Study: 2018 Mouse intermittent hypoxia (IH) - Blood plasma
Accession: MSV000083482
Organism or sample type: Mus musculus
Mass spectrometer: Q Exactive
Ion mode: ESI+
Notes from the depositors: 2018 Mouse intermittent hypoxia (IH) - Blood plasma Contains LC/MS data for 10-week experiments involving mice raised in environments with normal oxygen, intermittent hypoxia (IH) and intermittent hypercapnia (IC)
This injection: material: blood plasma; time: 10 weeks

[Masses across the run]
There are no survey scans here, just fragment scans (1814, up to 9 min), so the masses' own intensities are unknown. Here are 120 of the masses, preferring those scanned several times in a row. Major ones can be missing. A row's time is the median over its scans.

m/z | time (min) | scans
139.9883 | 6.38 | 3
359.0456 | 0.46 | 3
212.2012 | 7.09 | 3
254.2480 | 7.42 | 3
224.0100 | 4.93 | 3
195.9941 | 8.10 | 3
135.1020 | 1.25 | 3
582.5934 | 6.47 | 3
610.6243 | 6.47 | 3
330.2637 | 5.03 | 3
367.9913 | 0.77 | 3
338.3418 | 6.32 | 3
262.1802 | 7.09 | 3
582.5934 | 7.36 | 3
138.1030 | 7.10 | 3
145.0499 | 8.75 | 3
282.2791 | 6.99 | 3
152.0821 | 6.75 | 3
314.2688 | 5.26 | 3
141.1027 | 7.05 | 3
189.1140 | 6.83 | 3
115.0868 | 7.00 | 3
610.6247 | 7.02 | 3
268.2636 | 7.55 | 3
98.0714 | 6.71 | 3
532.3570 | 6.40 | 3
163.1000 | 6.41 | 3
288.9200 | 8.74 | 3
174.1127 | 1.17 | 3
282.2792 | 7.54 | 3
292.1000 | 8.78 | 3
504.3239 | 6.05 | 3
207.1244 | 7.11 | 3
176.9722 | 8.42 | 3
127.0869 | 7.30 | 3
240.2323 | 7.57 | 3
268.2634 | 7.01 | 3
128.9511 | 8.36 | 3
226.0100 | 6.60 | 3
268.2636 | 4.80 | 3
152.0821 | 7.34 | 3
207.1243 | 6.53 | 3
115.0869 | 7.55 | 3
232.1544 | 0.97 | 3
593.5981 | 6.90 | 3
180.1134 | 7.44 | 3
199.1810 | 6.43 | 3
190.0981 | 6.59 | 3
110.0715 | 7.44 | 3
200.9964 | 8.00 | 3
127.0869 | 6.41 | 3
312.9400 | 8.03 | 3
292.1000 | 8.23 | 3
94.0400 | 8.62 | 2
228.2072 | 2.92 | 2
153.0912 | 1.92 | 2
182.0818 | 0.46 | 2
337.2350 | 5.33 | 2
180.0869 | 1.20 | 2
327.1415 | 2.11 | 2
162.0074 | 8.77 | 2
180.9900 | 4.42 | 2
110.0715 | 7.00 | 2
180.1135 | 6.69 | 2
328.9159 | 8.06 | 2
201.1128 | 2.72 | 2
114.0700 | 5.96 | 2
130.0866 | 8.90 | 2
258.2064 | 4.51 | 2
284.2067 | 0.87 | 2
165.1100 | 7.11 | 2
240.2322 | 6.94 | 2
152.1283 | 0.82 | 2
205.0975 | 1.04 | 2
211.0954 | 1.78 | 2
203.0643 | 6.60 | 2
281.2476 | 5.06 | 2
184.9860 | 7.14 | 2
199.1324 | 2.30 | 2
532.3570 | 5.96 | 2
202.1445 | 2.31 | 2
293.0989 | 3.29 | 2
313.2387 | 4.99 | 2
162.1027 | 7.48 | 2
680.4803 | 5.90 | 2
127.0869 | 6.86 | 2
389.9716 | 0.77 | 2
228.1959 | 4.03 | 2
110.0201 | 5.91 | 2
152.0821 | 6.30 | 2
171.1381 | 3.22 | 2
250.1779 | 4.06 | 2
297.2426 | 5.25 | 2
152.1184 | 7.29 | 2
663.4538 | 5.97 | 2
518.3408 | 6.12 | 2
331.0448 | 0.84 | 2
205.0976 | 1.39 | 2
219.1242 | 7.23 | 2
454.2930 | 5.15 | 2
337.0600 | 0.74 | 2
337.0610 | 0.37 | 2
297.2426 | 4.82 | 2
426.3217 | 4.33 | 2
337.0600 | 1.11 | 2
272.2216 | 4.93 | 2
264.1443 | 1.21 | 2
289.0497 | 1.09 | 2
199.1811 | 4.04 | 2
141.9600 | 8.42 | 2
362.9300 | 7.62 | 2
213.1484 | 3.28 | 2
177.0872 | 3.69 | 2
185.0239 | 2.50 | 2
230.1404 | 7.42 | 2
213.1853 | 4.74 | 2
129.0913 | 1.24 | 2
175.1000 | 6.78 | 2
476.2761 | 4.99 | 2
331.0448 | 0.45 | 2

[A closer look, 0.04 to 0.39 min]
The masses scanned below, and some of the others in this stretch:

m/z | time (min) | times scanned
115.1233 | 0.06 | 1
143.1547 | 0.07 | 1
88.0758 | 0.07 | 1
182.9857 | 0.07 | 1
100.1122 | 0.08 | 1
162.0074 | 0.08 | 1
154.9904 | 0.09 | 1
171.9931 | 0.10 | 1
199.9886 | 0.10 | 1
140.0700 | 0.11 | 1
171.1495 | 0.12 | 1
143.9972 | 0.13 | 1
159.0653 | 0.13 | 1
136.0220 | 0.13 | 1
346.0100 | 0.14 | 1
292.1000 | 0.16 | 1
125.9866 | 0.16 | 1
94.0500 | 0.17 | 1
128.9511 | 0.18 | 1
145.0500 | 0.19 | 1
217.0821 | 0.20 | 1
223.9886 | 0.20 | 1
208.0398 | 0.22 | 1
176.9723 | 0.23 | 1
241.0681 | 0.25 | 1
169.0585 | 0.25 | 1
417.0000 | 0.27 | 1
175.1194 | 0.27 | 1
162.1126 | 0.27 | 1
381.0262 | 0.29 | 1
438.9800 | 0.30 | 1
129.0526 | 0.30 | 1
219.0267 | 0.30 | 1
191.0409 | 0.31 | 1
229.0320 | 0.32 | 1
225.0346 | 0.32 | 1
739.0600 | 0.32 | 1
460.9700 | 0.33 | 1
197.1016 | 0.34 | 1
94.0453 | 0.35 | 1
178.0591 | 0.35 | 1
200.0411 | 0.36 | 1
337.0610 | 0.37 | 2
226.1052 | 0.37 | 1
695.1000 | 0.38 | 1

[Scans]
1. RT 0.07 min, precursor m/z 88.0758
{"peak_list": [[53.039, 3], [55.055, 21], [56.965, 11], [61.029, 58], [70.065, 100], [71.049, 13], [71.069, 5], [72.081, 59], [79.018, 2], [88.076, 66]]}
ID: Precursor loses NH3 to 71.049, H2O to 70.065. Peaks explained: 71.049 C4H7O+, 70.065 C4H8N+. Likely formula C4H9NO ([M+H]+, ion C4H10NO+).

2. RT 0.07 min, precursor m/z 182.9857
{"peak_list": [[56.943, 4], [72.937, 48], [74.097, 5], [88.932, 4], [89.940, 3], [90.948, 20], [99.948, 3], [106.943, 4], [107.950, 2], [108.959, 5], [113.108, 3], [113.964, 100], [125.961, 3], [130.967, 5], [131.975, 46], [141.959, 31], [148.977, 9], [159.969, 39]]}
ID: Reads as inorganic or metal-containing ion.

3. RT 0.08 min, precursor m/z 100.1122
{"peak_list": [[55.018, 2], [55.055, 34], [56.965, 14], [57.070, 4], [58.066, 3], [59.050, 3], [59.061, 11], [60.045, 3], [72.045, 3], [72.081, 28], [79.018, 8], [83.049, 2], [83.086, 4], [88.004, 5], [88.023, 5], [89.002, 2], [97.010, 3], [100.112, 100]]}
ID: Precursor loses NH3 to 83.086, C2H4 to 72.081, C2H7N to 55.055. Fragment formulas: 83.086 C6H11+, 72.081 C4H10N+, 58.066 C3H8N+, 57.070 C4H9+, 55.055 C4H7+. Likely formula C6H13N ([M+H]+, ion C6H14N+).

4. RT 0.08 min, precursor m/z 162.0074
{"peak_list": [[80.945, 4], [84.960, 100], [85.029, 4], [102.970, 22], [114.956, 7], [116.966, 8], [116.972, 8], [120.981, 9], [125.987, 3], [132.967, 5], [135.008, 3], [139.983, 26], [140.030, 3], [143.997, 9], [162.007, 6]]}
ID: Reads as inorganic or metal-containing ion.

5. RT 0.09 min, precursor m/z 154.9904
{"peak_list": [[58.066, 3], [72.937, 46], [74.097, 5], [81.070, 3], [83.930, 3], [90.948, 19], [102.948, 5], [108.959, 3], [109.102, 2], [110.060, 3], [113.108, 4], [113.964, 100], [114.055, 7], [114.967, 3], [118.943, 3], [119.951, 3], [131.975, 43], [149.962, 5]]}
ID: Reads as inorganic or metal-containing ion.

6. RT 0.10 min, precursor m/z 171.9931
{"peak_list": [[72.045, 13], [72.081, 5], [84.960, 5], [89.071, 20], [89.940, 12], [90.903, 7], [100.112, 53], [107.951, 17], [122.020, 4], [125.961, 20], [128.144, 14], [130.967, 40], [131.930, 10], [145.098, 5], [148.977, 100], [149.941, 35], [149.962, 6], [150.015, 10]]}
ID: Reads as inorganic or metal-containing ion.

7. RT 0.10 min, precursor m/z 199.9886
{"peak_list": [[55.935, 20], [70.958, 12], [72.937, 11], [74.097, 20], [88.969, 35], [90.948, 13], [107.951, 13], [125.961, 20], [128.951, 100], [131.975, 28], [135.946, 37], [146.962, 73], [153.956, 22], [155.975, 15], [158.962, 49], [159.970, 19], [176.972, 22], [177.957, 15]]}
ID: Reads as inorganic or metal-containing ion.

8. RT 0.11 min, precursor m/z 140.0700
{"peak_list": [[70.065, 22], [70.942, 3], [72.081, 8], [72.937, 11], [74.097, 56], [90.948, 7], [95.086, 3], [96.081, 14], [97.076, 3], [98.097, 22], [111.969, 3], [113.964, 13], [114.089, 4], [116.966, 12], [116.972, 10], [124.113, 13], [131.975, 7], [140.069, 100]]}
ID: Precursor loses CO2 to 96.081. Small ions: 96.081 C6H10N+, 74.097 C4H12N+, 72.081 C4H10N+, 70.065 C4H8N+.

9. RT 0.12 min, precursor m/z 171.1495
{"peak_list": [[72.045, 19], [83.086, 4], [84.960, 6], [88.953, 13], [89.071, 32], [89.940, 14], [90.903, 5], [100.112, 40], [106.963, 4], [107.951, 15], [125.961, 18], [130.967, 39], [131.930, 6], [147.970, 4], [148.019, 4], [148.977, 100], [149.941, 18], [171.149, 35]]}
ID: Assigned ions: 100.112 C6H14N+, 89.071 C3H9N2O+, 83.086 C6H11+, 72.045 C3H6NO+. Likely formula C9H18N2O ([M+H]+, ion C9H19N2O+). Much of the strong signal is not assigned to this ion.

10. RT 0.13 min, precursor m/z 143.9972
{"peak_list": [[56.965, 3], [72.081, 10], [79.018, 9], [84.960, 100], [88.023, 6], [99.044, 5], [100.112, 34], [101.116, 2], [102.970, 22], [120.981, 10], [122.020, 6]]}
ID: Reads as inorganic or metal-containing ion. This scan alone may not settle the call.

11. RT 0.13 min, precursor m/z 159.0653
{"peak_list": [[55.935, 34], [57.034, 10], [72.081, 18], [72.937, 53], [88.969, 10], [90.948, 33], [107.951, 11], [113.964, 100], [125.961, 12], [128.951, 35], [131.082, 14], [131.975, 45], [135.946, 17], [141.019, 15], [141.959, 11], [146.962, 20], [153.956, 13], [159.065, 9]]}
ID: Ion formula C7H11O4+; adduct and structure open. May be an in-source fragment. Much of the strong signal is not assigned to this ion.

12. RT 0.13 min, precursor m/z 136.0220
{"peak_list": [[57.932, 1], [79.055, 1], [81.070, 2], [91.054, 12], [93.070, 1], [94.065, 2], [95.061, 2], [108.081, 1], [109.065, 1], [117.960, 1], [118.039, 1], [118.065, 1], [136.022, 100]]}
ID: Tentative composition C7H6NS+. The call may need more than this one scan.

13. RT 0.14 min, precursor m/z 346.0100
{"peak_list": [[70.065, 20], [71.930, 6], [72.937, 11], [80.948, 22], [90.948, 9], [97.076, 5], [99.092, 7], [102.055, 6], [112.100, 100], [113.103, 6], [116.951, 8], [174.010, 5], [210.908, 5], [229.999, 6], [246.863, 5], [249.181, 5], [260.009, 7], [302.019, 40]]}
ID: Precursor loses CO2 to 302.019. Small ions: 102.055 C4H8NO2+, 99.092 C5H11N2+, 70.065 C4H8N+.

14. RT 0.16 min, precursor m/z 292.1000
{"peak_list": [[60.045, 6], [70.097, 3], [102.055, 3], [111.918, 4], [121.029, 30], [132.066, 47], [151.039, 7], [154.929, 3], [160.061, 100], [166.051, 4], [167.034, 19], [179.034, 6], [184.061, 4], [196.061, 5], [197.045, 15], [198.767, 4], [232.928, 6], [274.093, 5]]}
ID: Small ions: 132.066 C5H10NO3+, 60.045 C2H6NO+. Formula candidates: C9H19NNaO8+, score 0.26.

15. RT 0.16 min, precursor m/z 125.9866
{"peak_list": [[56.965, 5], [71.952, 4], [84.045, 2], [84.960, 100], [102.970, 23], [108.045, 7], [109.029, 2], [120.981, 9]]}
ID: Probably not a sample metabolite as such: calcium adduct ion, CaC3H4NO2+.

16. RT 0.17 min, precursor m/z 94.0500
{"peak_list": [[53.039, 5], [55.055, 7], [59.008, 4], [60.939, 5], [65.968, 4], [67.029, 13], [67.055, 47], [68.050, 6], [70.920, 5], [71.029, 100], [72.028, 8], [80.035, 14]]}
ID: No confident match or formula.

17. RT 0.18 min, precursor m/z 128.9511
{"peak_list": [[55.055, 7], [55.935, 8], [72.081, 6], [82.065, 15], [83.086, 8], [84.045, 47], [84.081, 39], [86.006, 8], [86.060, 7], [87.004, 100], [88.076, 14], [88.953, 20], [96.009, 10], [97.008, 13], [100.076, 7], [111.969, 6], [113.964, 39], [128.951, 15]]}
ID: Probably not a sample metabolite as such: iron adduct ion, FeC2H3NO2+. This scan alone may not settle the call.

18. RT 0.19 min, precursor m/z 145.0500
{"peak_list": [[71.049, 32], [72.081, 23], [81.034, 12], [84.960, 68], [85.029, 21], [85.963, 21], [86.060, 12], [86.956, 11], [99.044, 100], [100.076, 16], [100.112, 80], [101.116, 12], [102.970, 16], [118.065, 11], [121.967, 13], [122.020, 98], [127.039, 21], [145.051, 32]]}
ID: Precursor loses H2O to 127.039, CH2O2 to 99.044, C2H4O2 to 85.029, C2H2O3 to 71.049. Tentative composition C6H9O4+. This scan alone may not settle the call. Much of the strong signal is not assigned to this ion.

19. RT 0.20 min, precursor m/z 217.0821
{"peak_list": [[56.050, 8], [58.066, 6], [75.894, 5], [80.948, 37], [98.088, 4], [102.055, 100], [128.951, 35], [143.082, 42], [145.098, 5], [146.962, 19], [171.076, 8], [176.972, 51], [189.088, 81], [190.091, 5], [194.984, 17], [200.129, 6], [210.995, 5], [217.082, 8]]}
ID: Precursor loses CO to 189.088, C2H2O3 to 143.082. Fragments: 189.088 C7H13N2O4+, 102.055 C4H8NO2+. Likely formula C8H12N2O5 ([M+H]+, ion C8H13N2O5+).
Candidates, with the chance of each: 2-[4-(carboxymethyl)-3-oxopiperazin-1-yl]acetic acid, O=C(O)CN1CCN(CC(=O)O)C(=O)C1 as [M+H]+: 19%; Ethylenediaminetriacetic acid, O=C(O)CNCCN(CC(=O)O)CC(=O)O as [M+H-H2O]+: 7%; not listed: 74%

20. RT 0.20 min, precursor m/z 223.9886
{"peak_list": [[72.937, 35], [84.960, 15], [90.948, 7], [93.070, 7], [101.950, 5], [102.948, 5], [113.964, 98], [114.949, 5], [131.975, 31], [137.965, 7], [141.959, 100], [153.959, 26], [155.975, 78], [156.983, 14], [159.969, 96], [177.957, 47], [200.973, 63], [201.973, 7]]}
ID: Reads as inorganic or metal-containing ion.

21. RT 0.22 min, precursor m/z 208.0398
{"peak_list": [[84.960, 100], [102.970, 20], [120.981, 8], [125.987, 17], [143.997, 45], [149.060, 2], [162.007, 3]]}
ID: Probably not a sample metabolite as such: calcium adduct ion, CaC7H10N3O2+.

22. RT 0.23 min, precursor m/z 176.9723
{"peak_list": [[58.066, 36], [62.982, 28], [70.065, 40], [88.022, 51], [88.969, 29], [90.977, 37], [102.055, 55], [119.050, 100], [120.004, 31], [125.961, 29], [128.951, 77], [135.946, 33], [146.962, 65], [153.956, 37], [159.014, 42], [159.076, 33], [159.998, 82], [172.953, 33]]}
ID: Reads as inorganic or metal-containing ion. This scan alone may not settle the call.

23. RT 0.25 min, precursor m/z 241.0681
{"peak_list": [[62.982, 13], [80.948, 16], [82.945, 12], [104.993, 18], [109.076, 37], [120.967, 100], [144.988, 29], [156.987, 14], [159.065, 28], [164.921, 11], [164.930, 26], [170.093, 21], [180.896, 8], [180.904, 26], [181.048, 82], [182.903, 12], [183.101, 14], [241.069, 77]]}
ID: Precursor loses C2H4O2 to 181.048. Fragment formulas: 181.048 C7H10NaO4+, 159.065 C7H11O4+. Tentative composition C9H14NaO6+. Much of the strong signal is not assigned to this ion.

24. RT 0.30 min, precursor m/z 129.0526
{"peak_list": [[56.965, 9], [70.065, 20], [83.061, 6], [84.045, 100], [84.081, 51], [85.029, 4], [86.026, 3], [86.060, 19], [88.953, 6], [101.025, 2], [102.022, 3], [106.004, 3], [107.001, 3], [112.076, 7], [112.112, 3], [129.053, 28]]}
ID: Small ions: 84.045 C4H6NO+, 83.061 C4H7N2+.

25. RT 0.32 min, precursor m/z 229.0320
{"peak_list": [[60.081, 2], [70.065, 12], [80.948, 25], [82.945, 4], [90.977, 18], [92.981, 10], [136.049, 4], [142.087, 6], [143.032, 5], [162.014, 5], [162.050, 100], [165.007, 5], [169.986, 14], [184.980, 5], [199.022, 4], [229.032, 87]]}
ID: Unassigned.

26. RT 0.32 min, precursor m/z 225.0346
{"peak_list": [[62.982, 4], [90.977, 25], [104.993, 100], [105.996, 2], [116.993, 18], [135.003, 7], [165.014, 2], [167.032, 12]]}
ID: Formula candidates: C7H14O4PS+, score 0.32.

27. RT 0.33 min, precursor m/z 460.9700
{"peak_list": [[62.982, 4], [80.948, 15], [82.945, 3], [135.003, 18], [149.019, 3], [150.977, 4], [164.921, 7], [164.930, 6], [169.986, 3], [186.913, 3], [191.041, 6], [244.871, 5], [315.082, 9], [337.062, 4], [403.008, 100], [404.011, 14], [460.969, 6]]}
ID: Reads as inorganic or metal-containing ion.

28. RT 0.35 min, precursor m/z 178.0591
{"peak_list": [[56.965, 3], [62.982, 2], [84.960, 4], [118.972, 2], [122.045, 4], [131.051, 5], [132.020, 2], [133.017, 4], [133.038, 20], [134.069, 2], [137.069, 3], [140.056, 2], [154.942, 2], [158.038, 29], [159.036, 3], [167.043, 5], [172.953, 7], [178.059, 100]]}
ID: Precursor loses CH3NO to 133.038. Assigned product ions: 134.069 C5H9N3Na+, 133.038 C5H6N2NaO+. Ion formula C6H9N3NaO2+; adduct and structure open.

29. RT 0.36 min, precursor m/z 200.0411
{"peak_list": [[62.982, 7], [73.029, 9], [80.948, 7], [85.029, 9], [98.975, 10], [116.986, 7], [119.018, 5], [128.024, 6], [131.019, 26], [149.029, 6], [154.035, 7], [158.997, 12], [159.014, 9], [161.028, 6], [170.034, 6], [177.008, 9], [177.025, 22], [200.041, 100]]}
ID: Precursor loses CH2O2 to 154.035.

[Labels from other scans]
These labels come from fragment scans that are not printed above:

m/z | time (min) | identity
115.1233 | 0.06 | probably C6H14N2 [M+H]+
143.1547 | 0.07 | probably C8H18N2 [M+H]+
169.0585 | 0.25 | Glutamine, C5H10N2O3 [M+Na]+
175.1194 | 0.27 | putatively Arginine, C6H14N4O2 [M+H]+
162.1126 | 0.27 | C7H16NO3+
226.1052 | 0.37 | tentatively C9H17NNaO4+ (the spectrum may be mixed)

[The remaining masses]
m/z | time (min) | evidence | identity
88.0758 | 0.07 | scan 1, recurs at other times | probably C4H9NO [M+H]+ (perhaps background, or a peak's tail)
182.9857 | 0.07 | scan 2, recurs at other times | probably an inorganic or metal-containing ion (perhaps background, or a peak's tail)
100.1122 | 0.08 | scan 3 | probably C6H13N [M+H]+
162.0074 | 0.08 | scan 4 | probably an inorganic or metal-containing ion
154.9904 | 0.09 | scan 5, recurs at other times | probably an inorganic or metal-containing ion (perhaps background, or a peak's tail)
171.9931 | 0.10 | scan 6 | probably an inorganic or metal-containing ion
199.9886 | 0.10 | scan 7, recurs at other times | probably an inorganic or metal-containing ion (perhaps background, or a peak's tail)
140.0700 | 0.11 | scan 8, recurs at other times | no label (perhaps background, or a peak's tail)
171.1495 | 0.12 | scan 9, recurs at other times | probably C9H18N2O [M+H]+ (the spectrum may be mixed) (perhaps background, or a peak's tail)
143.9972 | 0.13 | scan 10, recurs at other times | probably an inorganic or metal-containing ion (perhaps background, or a peak's tail)
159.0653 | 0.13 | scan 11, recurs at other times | probably C7H11O4+ (the spectrum may be mixed) (perhaps background, or a peak's tail)
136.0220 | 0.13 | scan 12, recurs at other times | tentatively C7H6NS+ (perhaps background, or a peak's tail)
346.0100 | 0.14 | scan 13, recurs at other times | no label (perhaps background, or a peak's tail)
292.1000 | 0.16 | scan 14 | no label
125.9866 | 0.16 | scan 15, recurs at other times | probably a calcium adduct ion (perhaps background, or a peak's tail)
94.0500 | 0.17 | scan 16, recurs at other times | no label (perhaps background, or a peak's tail)
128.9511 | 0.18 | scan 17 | probably an iron adduct ion
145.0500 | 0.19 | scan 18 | tentatively C6H9O4+ (the spectrum may be mixed)
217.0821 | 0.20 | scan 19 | probably C8H12N2O5 [M+H]+
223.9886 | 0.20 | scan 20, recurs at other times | probably an inorganic or metal-containing ion (perhaps background, or a peak's tail)
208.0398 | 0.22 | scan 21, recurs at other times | probably a calcium adduct ion (perhaps background, or a peak's tail)
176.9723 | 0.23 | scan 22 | probably an inorganic or metal-containing ion
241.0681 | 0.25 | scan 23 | tentatively C9H14NaO6+ (the spectrum may be mixed)
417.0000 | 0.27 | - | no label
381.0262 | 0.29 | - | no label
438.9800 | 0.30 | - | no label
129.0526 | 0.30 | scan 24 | no label
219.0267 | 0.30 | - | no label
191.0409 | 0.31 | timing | probably [M+2Na-H]+ of the molecule that gives 169.0585 (Glutamine)
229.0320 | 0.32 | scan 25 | no label
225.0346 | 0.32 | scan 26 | no label
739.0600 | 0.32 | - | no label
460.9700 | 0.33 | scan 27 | probably an inorganic or metal-containing ion
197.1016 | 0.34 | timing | probably [M+Na]+ of the molecule that gives 175.1194 (putatively Arginine)
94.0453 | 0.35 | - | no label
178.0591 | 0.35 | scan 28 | probably C6H9N3NaO2+
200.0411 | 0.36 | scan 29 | no label
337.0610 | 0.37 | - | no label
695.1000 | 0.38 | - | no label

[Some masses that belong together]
- At 0.25 min, 2 masses probably come from one molecule, Glutamine (C5H10N2O3): 169.0585 [M+Na]+ and 191.0409 [M+2Na-H]+.
- At 0.27 min, 2 masses probably come from one molecule, putatively Arginine (C6H14N4O2): 175.1194 [M+H]+ and 197.1016 [M+Na]+.